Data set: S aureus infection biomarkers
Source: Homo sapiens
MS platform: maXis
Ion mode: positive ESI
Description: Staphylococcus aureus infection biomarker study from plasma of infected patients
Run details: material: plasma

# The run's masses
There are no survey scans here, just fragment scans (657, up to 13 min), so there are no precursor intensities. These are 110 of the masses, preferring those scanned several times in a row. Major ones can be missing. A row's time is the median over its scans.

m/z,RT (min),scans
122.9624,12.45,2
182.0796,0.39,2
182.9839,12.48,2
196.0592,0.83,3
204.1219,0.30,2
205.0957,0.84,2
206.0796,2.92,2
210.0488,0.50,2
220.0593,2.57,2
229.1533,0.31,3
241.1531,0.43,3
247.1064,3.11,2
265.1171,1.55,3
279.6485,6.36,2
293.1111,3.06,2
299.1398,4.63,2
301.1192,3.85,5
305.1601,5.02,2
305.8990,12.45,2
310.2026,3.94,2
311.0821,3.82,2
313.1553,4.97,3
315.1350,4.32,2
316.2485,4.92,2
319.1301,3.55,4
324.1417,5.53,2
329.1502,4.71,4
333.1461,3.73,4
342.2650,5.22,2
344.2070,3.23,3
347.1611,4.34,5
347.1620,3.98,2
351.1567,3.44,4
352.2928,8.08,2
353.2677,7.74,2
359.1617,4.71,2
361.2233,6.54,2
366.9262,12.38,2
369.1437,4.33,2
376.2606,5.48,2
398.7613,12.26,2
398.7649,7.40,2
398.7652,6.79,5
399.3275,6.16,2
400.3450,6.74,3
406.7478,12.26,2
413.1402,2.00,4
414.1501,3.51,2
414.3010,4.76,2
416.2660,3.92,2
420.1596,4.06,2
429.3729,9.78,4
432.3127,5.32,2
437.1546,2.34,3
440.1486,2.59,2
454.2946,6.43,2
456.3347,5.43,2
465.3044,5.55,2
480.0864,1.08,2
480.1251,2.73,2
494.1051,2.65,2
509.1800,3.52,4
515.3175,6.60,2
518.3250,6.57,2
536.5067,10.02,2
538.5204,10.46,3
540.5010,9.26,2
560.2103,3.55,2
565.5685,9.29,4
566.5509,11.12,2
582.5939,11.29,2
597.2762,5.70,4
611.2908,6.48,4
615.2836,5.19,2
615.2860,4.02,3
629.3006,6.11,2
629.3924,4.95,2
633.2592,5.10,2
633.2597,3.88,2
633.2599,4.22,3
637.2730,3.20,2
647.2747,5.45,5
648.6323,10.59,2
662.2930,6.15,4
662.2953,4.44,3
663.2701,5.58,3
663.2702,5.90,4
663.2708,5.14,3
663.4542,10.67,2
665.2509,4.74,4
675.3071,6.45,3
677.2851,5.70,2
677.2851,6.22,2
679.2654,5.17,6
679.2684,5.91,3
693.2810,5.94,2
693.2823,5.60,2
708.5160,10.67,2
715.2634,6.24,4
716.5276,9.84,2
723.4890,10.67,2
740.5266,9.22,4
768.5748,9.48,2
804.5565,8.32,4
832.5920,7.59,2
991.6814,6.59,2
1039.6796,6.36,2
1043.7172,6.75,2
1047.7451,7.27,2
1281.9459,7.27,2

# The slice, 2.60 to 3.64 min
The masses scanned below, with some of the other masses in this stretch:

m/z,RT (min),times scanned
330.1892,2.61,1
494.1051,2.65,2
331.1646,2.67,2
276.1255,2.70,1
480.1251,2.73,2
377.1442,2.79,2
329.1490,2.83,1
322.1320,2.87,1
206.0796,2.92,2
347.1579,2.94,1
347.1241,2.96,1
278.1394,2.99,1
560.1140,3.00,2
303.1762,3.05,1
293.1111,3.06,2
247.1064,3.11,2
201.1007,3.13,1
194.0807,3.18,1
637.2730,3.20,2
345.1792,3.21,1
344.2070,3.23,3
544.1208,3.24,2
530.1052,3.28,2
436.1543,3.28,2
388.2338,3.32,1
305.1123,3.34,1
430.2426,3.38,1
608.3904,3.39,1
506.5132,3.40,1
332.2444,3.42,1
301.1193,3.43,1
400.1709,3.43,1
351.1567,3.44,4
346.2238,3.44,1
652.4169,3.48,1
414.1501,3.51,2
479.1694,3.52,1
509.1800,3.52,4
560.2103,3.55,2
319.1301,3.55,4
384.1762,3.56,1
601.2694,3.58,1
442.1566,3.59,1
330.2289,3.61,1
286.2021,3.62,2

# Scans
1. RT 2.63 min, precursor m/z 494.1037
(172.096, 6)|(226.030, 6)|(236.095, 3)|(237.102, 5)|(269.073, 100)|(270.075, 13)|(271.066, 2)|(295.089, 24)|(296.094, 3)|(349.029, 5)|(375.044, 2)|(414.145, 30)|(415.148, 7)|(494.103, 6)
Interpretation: Likely formula C21H23N3O7S2 ([M+H]+, ion C21H24N3O7S2+). (p = 0.81).
Peak formulas, by exact mass: m/z 172.096 C8H14NO3+; m/z 237.102 C15H13N2O+; m/z 414.145 C21H24N3O4S+ loss of SO3; m/z 494.103 C21H24N3O7S2+ (precursor)

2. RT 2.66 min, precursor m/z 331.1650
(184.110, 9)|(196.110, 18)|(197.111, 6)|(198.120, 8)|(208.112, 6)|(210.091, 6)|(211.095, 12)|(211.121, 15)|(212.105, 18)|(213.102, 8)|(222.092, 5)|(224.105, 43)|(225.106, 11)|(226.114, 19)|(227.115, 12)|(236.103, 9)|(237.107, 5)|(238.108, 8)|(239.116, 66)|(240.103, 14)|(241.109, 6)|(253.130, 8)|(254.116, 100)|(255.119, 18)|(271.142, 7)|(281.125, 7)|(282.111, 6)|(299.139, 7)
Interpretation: Ion formula probably C18H23N2O4+. (p = 0.69).
Peak formulas, by exact mass: m/z 184.110 C13H14N+; m/z 196.110 C14H14N+; m/z 208.112 C15H14N+; m/z 210.091 C14H12NO+; m/z 211.095 C11H15O4+; m/z 211.121 C14H15N2+; m/z 212.105 C14H14NO+; m/z 213.102 C13H13N2O+; m/z 222.092 C15H12NO+; m/z 224.105 C15H14NO+; m/z 238.108 C12H16NO4+ loss of C6H7N; m/z 239.116 C15H15N2O+ loss of C3H8O3; m/z 240.103 C15H14NO2+ loss of C3H9NO2; m/z 254.116 C16H16NO2+ loss of C2H7NO2; m/z 271.142 C16H19N2O2+ loss of C2H4O2; m/z 281.125 C17H17N2O2+; m/z 282.111 C17H16NO3+; m/z 299.139 C17H19N2O3+ loss of CH4O

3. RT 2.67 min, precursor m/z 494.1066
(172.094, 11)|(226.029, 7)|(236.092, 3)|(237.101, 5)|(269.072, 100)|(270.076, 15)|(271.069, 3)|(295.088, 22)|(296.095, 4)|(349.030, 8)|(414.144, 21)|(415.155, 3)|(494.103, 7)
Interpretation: Likely formula C21H23N3O7S2 ([M+H]+, ion C21H24N3O7S2+). (p = 0.81).
Peak formulas, by exact mass: m/z 237.101 C15H13N2O+; m/z 414.144 C21H24N3O4S+ loss of SO3; m/z 494.103 C21H24N3O7S2+ (precursor)

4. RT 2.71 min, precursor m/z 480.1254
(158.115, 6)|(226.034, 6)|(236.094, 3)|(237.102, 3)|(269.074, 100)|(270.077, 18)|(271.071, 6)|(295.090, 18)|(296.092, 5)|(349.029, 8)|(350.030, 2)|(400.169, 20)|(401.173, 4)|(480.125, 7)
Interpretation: Likely formula C21H25N3O6S2 ([M+H]+, ion C21H26N3O6S2+). (p = 0.99).
Peak formulas, by exact mass: m/z 158.115 C8H16NO2+; m/z 349.029 C15H13N2O4S2+; m/z 400.169 C21H26N3O3S+ loss of SO3; m/z 480.125 C21H26N3O6S2+ (precursor)
Structure candidates for C21H25N3O6S2 [M+H]+, most likely first: 20% O=S(=O)(O)Oc1ccc2c(c1)Sc1ccccc1C(N1CCN(CCOCCO)CC1)=N2 (in silico); 80% not listed

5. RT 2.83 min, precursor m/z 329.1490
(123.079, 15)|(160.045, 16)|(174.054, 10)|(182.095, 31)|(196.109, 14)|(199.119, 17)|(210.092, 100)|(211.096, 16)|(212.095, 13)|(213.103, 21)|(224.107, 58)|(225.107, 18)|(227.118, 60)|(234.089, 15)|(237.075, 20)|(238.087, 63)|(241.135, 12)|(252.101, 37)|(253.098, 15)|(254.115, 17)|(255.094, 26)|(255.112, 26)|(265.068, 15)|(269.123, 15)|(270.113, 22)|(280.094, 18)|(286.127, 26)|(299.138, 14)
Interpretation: Losses from the precursor: CH2O to 299.138, C2H4O2 to 269.123, C2H5NO2 to 254.115. No formula scored well. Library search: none.

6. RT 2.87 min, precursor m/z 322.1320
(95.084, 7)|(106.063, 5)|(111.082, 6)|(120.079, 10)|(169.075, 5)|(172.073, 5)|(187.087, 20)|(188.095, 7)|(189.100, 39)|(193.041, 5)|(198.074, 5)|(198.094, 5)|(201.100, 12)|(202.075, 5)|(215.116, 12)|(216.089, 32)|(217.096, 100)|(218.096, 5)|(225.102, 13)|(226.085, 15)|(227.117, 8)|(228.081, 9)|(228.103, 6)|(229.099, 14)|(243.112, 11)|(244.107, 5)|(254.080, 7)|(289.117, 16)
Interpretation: Ion formula probably C13H24NO6S+. A better scan would help confirm this. (p = 0.63).
Peak formulas, by exact mass: m/z 95.084 C7H11+; m/z 106.063 C7H8N+; m/z 111.082 C7H11O+; m/z 120.079 C8H10N+; m/z 198.074 C9H12NO4+; m/z 198.094 C10H16NOS+; m/z 228.103 C11H18NO2S+ loss of C2H6O4

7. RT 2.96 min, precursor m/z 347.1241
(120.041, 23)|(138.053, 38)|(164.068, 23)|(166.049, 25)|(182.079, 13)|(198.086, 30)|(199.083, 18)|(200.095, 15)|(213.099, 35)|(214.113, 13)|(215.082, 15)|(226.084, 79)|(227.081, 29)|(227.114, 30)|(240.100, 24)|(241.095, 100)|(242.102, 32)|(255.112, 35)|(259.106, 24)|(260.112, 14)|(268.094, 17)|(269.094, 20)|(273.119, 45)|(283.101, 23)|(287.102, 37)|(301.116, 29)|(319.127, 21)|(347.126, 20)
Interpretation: Likely formula C17H18N2O6 ([M+H]+, ion C17H19N2O6+). (p = 0.76).
Peak formulas, by exact mass: m/z 138.053 C7H8NO2+; m/z 166.049 C8H8NO3+; m/z 182.079 C9H12NO3+; m/z 215.082 C12H11N2O2+; m/z 226.084 C14H12NO2+; m/z 227.081 C13H11N2O2+; m/z 240.100 C15H14NO2+; m/z 241.095 C14H13N2O2+; m/z 242.102 C11H16NO5+; m/z 255.112 C15H15N2O2+ loss of C2H4O4; m/z 259.106 C14H15N2O3+ loss of C3H4O3; m/z 268.094 C16H14NO3+ loss of CH5NO3; m/z 269.094 C15H13N2O3+ loss of C2H6O3; m/z 287.102 C15H15N2O4+ loss of C2H4O2; m/z 301.116 C16H17N2O4+ loss of CH2O2; m/z 319.127 C16H19N2O5+ loss of CO; m/z 347.126 C17H19N2O6+ (precursor)

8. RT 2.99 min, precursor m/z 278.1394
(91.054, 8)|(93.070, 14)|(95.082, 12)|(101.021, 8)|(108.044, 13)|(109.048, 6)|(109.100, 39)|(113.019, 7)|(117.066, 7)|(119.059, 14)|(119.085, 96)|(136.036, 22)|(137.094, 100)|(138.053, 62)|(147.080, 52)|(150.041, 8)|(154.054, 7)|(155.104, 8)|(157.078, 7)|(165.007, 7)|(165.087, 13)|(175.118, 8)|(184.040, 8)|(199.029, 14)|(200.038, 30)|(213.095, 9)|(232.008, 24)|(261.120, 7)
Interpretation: Ion formula probably C15H20NO4+. (p = 0.54).
Peak formulas, by exact mass: m/z 91.054 C7H7+; m/z 93.070 C7H9+; m/z 101.021 C4H5O3+; m/z 108.044 C6H6NO+; m/z 109.048 C3H9O4+; m/z 109.100 C8H13+; m/z 119.085 C9H11+; m/z 138.053 C7H8NO2+; m/z 147.080 C10H11O+

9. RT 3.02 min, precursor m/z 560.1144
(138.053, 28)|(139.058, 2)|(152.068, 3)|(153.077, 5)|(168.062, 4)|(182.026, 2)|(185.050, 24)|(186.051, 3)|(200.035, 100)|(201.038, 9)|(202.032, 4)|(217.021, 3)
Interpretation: Ion formula probably C22H24F2N3O10S+. (p = 0.75).
Peak formulas, by exact mass: m/z 153.077 C5H13O5+

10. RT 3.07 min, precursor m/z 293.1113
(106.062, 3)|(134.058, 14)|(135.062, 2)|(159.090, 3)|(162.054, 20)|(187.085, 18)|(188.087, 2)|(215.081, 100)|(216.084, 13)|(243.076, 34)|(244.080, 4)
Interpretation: Likely formula C14H16N2O5 ([M+H]+, ion C14H17N2O5+). (p = 0.88).
Peak formulas, by exact mass: m/z 134.058 C8H8NO+; m/z 162.054 C9H8NO2+; m/z 187.085 C11H11N2O+; m/z 215.081 C12H11N2O2+ loss of C2H6O3; m/z 243.076 C13H11N2O3+

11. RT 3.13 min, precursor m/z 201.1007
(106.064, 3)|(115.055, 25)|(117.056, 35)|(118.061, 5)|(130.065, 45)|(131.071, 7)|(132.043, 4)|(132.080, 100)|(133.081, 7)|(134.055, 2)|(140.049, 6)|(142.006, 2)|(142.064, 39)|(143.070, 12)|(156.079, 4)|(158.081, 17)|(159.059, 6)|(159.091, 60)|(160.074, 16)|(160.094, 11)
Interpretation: Ion formula probably C12H13N2O+. (p = 0.68).
Peak formulas, by exact mass: m/z 115.055 C9H7+ loss of C3H6N2O; m/z 130.065 C9H8N+ loss of C3H5NO; m/z 132.080 C9H10N+ loss of C3H3NO; m/z 140.049 C10H6N+ loss of C2H7NO; m/z 142.064 C10H8N+ loss of C2H5NO; m/z 159.091 C10H11N2+ loss of C2H2O; m/z 160.074 C10H10NO+ loss of C2H3N

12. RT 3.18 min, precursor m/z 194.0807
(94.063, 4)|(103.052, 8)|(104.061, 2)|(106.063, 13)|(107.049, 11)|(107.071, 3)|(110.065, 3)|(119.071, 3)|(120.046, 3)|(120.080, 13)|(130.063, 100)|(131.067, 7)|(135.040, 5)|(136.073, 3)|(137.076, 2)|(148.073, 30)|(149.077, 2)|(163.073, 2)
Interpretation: Likely formula C10H11NO3 ([M+H]+, ion C10H12NO3+). (p = 0.97).
Peak formulas, by exact mass: m/z 106.063 C7H8N+ loss of C3H4O3; m/z 107.049 C7H7O+ loss of C3H5NO2; m/z 120.080 C8H10N+ loss of C2H2O3; m/z 130.063 C9H8N+ loss of CH2O2 + H2O
Structure candidates for C10H11NO3 [M+H]+, most likely first: 46% 4-(2-aminophenyl)-4-oxobutanoic acid, Nc1ccccc1C(=O)CCC(=O)O; 54% not listed

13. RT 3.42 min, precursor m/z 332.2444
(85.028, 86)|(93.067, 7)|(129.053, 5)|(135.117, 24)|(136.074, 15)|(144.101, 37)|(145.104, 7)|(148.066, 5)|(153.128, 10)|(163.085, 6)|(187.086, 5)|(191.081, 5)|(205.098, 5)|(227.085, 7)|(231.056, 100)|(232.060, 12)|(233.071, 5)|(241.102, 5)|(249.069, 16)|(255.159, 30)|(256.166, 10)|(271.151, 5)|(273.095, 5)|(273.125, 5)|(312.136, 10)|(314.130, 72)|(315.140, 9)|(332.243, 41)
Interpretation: Lipid: CAR 10:0;O (C17H33NO5, [M+H]+).
Peak formulas, by exact mass: m/z 85.028 C4H5O2+; m/z 129.053 C6H9O3+; m/z 135.117 C10H15+; m/z 136.074 C8H10NO+; m/z 144.101 C7H14NO2+; m/z 153.128 C10H17O+; m/z 255.159 C14H23O4+; m/z 332.243 C17H34NO5+ (precursor)

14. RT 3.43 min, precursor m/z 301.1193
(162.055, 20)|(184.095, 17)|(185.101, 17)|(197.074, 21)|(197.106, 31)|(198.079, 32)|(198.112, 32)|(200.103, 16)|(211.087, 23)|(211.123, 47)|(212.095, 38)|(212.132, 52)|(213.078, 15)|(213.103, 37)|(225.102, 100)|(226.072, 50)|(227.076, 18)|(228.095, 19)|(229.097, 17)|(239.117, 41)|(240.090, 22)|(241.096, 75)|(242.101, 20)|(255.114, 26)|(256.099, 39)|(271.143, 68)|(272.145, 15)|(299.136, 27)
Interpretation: Ion formula probably C16H17N2O4+. (p = 0.84).
Peak formulas, by exact mass: m/z 162.055 C9H8NO2+; m/z 197.106 C13H13N2+; m/z 211.087 C13H11N2O+ loss of C3H6O3; m/z 211.123 C14H15N2+ loss of C2H2O4; m/z 213.103 C13H13N2O+ loss of C3H4O3; m/z 225.102 C14H13N2O+ loss of C2H4O3; m/z 229.097 C13H13N2O2+ loss of C3H4O2; m/z 239.117 C15H15N2O+ loss of CH2O3; m/z 241.096 C14H13N2O2+ loss of C2H4O2; m/z 255.114 C15H15N2O2+ loss of CH2O2

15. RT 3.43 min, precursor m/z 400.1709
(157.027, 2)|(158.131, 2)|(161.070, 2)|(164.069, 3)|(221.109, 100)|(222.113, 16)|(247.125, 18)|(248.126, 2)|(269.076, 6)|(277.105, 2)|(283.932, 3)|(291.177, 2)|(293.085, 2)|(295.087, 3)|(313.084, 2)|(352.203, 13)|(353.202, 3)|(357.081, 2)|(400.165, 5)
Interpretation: [M+H]+ of C21H25N3O3S, probably Quetiapine Sulfoxide, [O-][S+]1c2ccccc2N=C(N2CCN(CCOCCO)CC2)c2ccccc21. A better scan would help confirm this. (p = 0.87).
Peak formulas, by exact mass: m/z 269.076 C15H13N2OS+; m/z 352.203 C21H26N3O2+ loss of OS; m/z 400.165 C21H26N3O3S+ (precursor)
Structure candidates for C21H25N3O3S [M+H]+, most likely first: 87% Quetiapine Sulfoxide, [O-][S+]1c2ccccc2N=C(N2CCN(CCOCCO)CC2)c2ccccc21; 13% not listed

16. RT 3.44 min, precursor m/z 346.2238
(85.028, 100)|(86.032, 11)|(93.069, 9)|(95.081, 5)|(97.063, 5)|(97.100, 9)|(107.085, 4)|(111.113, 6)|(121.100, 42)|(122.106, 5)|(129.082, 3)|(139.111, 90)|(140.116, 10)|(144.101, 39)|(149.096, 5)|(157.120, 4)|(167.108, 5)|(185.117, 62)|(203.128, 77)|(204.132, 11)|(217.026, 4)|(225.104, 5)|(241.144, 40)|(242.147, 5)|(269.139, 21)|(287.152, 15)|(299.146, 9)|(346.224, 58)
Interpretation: Fragments are those of a acylcarnitine. Mass fits CAR 10:1;O2, C17H31NO6, as [M+H]+.
Peak formulas, by exact mass: m/z 85.028 C4H5O2+; m/z 93.069 C7H9+; m/z 97.063 C6H9O+; m/z 97.100 C7H13+; m/z 107.085 C8H11+; m/z 121.100 C9H13+; m/z 139.111 C9H15O+; m/z 144.101 C7H14NO2+; m/z 149.096 C10H13O+; m/z 185.117 C10H17O3+; m/z 203.128 C10H19O4+; m/z 241.144 C13H21O4+; m/z 269.139 C14H21O5+; m/z 346.224 C17H32NO6+ (precursor)

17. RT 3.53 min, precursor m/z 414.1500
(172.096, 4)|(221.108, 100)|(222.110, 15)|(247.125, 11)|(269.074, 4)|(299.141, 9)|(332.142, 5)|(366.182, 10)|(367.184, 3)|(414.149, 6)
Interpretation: Likely formula C21H23N3O4S ([M+H]+, ion C21H24N3O4S+). (p = 0.94). Class: Benzothiazepines.
Peak formulas, by exact mass: m/z 269.074 C15H13N2OS+; m/z 366.182 C21H24N3O3+ loss of OS; m/z 414.149 C21H24N3O4S+ (precursor)
Structure candidates for C21H23N3O4S [M+H]+, most likely first: 20% O=C(O)COCCN1CCN(C2=Nc3ccccc3S(=O)c3ccccc32)CC1 (in silico); 80% not listed

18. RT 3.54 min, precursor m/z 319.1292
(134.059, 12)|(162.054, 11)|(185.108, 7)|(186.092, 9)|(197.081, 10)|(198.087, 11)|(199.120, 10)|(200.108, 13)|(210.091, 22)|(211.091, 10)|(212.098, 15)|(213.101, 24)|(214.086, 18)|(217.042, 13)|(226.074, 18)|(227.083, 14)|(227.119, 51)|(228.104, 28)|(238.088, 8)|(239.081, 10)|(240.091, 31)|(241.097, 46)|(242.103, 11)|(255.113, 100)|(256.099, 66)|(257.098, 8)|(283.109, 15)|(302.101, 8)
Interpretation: Likely formula C16H18N2O5 ([M+H]+, ion C16H19N2O5+). (p = 0.92).
Peak formulas, by exact mass: m/z 134.059 C8H8NO+; m/z 162.054 C9H8NO2+; m/z 185.108 C12H13N2+; m/z 186.092 C12H12NO+; m/z 197.081 C10H13O4+; m/z 200.108 C13H14NO+; m/z 210.091 C14H12NO+; m/z 213.101 C13H13N2O+; m/z 214.086 C13H12NO2+; m/z 227.083 C13H11N2O2+ loss of C3H8O3; m/z 227.119 C14H15N2O+ loss of C2H4O4; m/z 228.104 C14H14NO2+ loss of C2H5NO3; m/z 238.088 C15H12NO2+; m/z 239.081 C14H11N2O2+; m/z 241.097 C14H13N2O2+ loss of C2H6O3; m/z 255.113 C15H15N2O2+ loss of CH2O2 + H2O; m/z 283.109 C16H15N2O3+ loss of 2 H2O; m/z 302.101 C16H16NO5+ loss of NH3

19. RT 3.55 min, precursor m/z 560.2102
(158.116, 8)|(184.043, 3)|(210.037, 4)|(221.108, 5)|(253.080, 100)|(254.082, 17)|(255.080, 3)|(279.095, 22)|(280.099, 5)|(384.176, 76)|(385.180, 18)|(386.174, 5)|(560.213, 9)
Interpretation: Likely formula C27H33N3O8S ([M+H]+, ion C27H34N3O8S+). (p = 0.96).
Peak formulas, by exact mass: m/z 158.116 C8H16NO2+
Structure candidates for C27H33N3O8S [M+H]+, most likely first: 22% O=C(O)C1OC(OCCOCCN2CCN(C3=Nc4ccccc4Sc4ccccc43)CC2)C(O)C(O)C1O (in silico); 3% O=COC1OC(OCCOCCN2CCN(C3=Nc4ccccc4Sc4ccccc43)CC2)C(O)C(O)C1O; 75% not listed

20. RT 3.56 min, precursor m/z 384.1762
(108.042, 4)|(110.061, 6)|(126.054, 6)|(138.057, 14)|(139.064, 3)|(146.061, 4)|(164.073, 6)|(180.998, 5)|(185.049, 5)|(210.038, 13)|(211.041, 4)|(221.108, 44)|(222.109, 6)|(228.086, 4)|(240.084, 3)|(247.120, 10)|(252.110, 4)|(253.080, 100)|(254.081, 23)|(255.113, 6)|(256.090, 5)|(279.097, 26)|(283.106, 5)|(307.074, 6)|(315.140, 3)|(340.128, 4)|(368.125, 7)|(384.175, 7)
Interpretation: Level 3: C21H25N3O2S | [M+H]+ | Quetiapine or isomer | OCCOCCN1CCN(C2=Nc3ccccc3Sc3ccccc32)CC1.
Peak formulas, by exact mass: m/z 210.038 C13H8NS+; m/z 247.120 C17H15N2+; m/z 253.080 C15H13N2S+; m/z 279.097 C17H15N2S+; m/z 384.175 C21H26N3O2S+ (precursor)

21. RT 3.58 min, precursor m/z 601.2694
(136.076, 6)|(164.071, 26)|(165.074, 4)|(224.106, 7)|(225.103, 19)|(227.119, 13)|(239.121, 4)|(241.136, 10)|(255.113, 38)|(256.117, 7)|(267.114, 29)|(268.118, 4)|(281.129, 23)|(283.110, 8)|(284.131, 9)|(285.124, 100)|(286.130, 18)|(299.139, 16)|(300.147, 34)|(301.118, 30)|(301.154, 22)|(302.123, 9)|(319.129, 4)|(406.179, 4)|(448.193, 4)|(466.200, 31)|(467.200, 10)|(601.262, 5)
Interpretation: Ion formula probably C33H37N4O7+. (p = 0.54). Class: Tetrapyrroles and derivatives.
Peak formulas, by exact mass: m/z 136.076 C8H10NO+; m/z 164.071 C9H10NO2+; m/z 224.106 C15H14NO+; m/z 225.103 C14H13N2O+; m/z 227.119 C14H15N2O+; m/z 239.121 C8H19N2O6+; m/z 241.136 C8H21N2O6+; m/z 300.147 C20H18N3+; m/z 301.154 C17H21N2O3+; m/z 448.193 C30H26NO3+; m/z 601.262 C33H37N4O7+ (precursor)
Structure candidates for C33H36N4O7 [M+H]+, most likely first: 20% C=CC1=C(C)C(=Cc2[nH]c(Cc3[nH]c(C=C4NC(=O)C(C)=C4C=C)c(C)c3CCC(=O)O)c(CCC(=O)O)c2C)[NH+]([O-])C1=O; 7% C=CC1=C(C)C(=Cc2[nH]c(Cc3[nH]c(C=C4NC(=O)C(C)=C4C=C)c(C)c3CCC(=O)O)c(CCC(=O)O)c2C)N(O)C1=O; 73% not listed

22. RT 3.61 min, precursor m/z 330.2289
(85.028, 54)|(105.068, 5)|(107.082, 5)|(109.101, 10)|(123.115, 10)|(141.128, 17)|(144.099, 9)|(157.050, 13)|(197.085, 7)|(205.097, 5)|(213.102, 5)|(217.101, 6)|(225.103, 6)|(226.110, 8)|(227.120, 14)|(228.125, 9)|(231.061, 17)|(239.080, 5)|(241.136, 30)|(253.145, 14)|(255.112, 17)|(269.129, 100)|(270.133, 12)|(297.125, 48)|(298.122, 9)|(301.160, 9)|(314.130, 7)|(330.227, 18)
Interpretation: Ion formula probably C17H32NO5+. Some main peaks are unassigned, so the spectrum may be mixed.

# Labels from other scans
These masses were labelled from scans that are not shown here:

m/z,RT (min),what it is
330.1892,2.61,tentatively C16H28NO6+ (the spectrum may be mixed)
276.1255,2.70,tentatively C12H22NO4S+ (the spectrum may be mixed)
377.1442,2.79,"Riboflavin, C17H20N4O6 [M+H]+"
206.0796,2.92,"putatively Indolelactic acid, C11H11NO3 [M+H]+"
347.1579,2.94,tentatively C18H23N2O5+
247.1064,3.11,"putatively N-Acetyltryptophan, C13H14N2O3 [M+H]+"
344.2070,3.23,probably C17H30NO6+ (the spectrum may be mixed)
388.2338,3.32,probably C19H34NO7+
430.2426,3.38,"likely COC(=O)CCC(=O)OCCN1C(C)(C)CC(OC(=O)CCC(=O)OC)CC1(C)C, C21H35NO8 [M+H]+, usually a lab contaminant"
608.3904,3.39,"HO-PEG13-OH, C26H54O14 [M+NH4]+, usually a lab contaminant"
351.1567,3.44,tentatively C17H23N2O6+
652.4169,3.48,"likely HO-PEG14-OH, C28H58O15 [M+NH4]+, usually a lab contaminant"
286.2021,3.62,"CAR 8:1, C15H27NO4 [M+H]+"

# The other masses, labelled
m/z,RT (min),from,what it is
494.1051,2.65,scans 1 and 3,probably C21H23N3O7S2 [M+H]+
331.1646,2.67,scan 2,tentatively C18H23N2O4+
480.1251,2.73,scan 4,probably C21H25N3O6S2 [M+H]+
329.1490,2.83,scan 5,unlabelled
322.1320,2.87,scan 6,tentatively C13H24NO6S+
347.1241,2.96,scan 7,probably C17H18N2O6 [M+H]+
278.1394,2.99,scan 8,tentatively C15H20NO4+
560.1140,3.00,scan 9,tentatively C22H24F2N3O10S+
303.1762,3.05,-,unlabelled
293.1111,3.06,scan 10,probably C14H16N2O5 [M+H]+
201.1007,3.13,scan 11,tentatively C12H13N2O+
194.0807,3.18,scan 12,probably C10H11NO3 [M+H]+
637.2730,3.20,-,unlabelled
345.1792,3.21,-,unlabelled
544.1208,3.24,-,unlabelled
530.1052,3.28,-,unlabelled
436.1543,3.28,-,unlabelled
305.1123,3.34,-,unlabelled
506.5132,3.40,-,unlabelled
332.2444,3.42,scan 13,"CAR 10:0;O, C17H33NO5 [M+H]+"
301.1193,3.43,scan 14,tentatively C16H17N2O4+
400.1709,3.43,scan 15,"likely Quetiapine Sulfoxide, C21H25N3O3S [M+H]+"
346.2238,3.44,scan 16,"CAR 10:1;O2, C17H31NO6 [M+H]+"
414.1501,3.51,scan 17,probably C21H23N3O4S [M+H]+
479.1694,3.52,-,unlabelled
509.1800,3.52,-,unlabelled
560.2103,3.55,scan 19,probably C27H33N3O8S [M+H]+
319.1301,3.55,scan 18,probably C16H18N2O5 [M+H]+
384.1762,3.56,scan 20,"tentatively Quetiapine or an isomer, C21H25N3O2S [M+H]+"
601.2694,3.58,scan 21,tentatively C33H37N4O7+
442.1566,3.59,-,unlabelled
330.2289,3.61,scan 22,tentatively C17H32NO5+ (the spectrum may be mixed)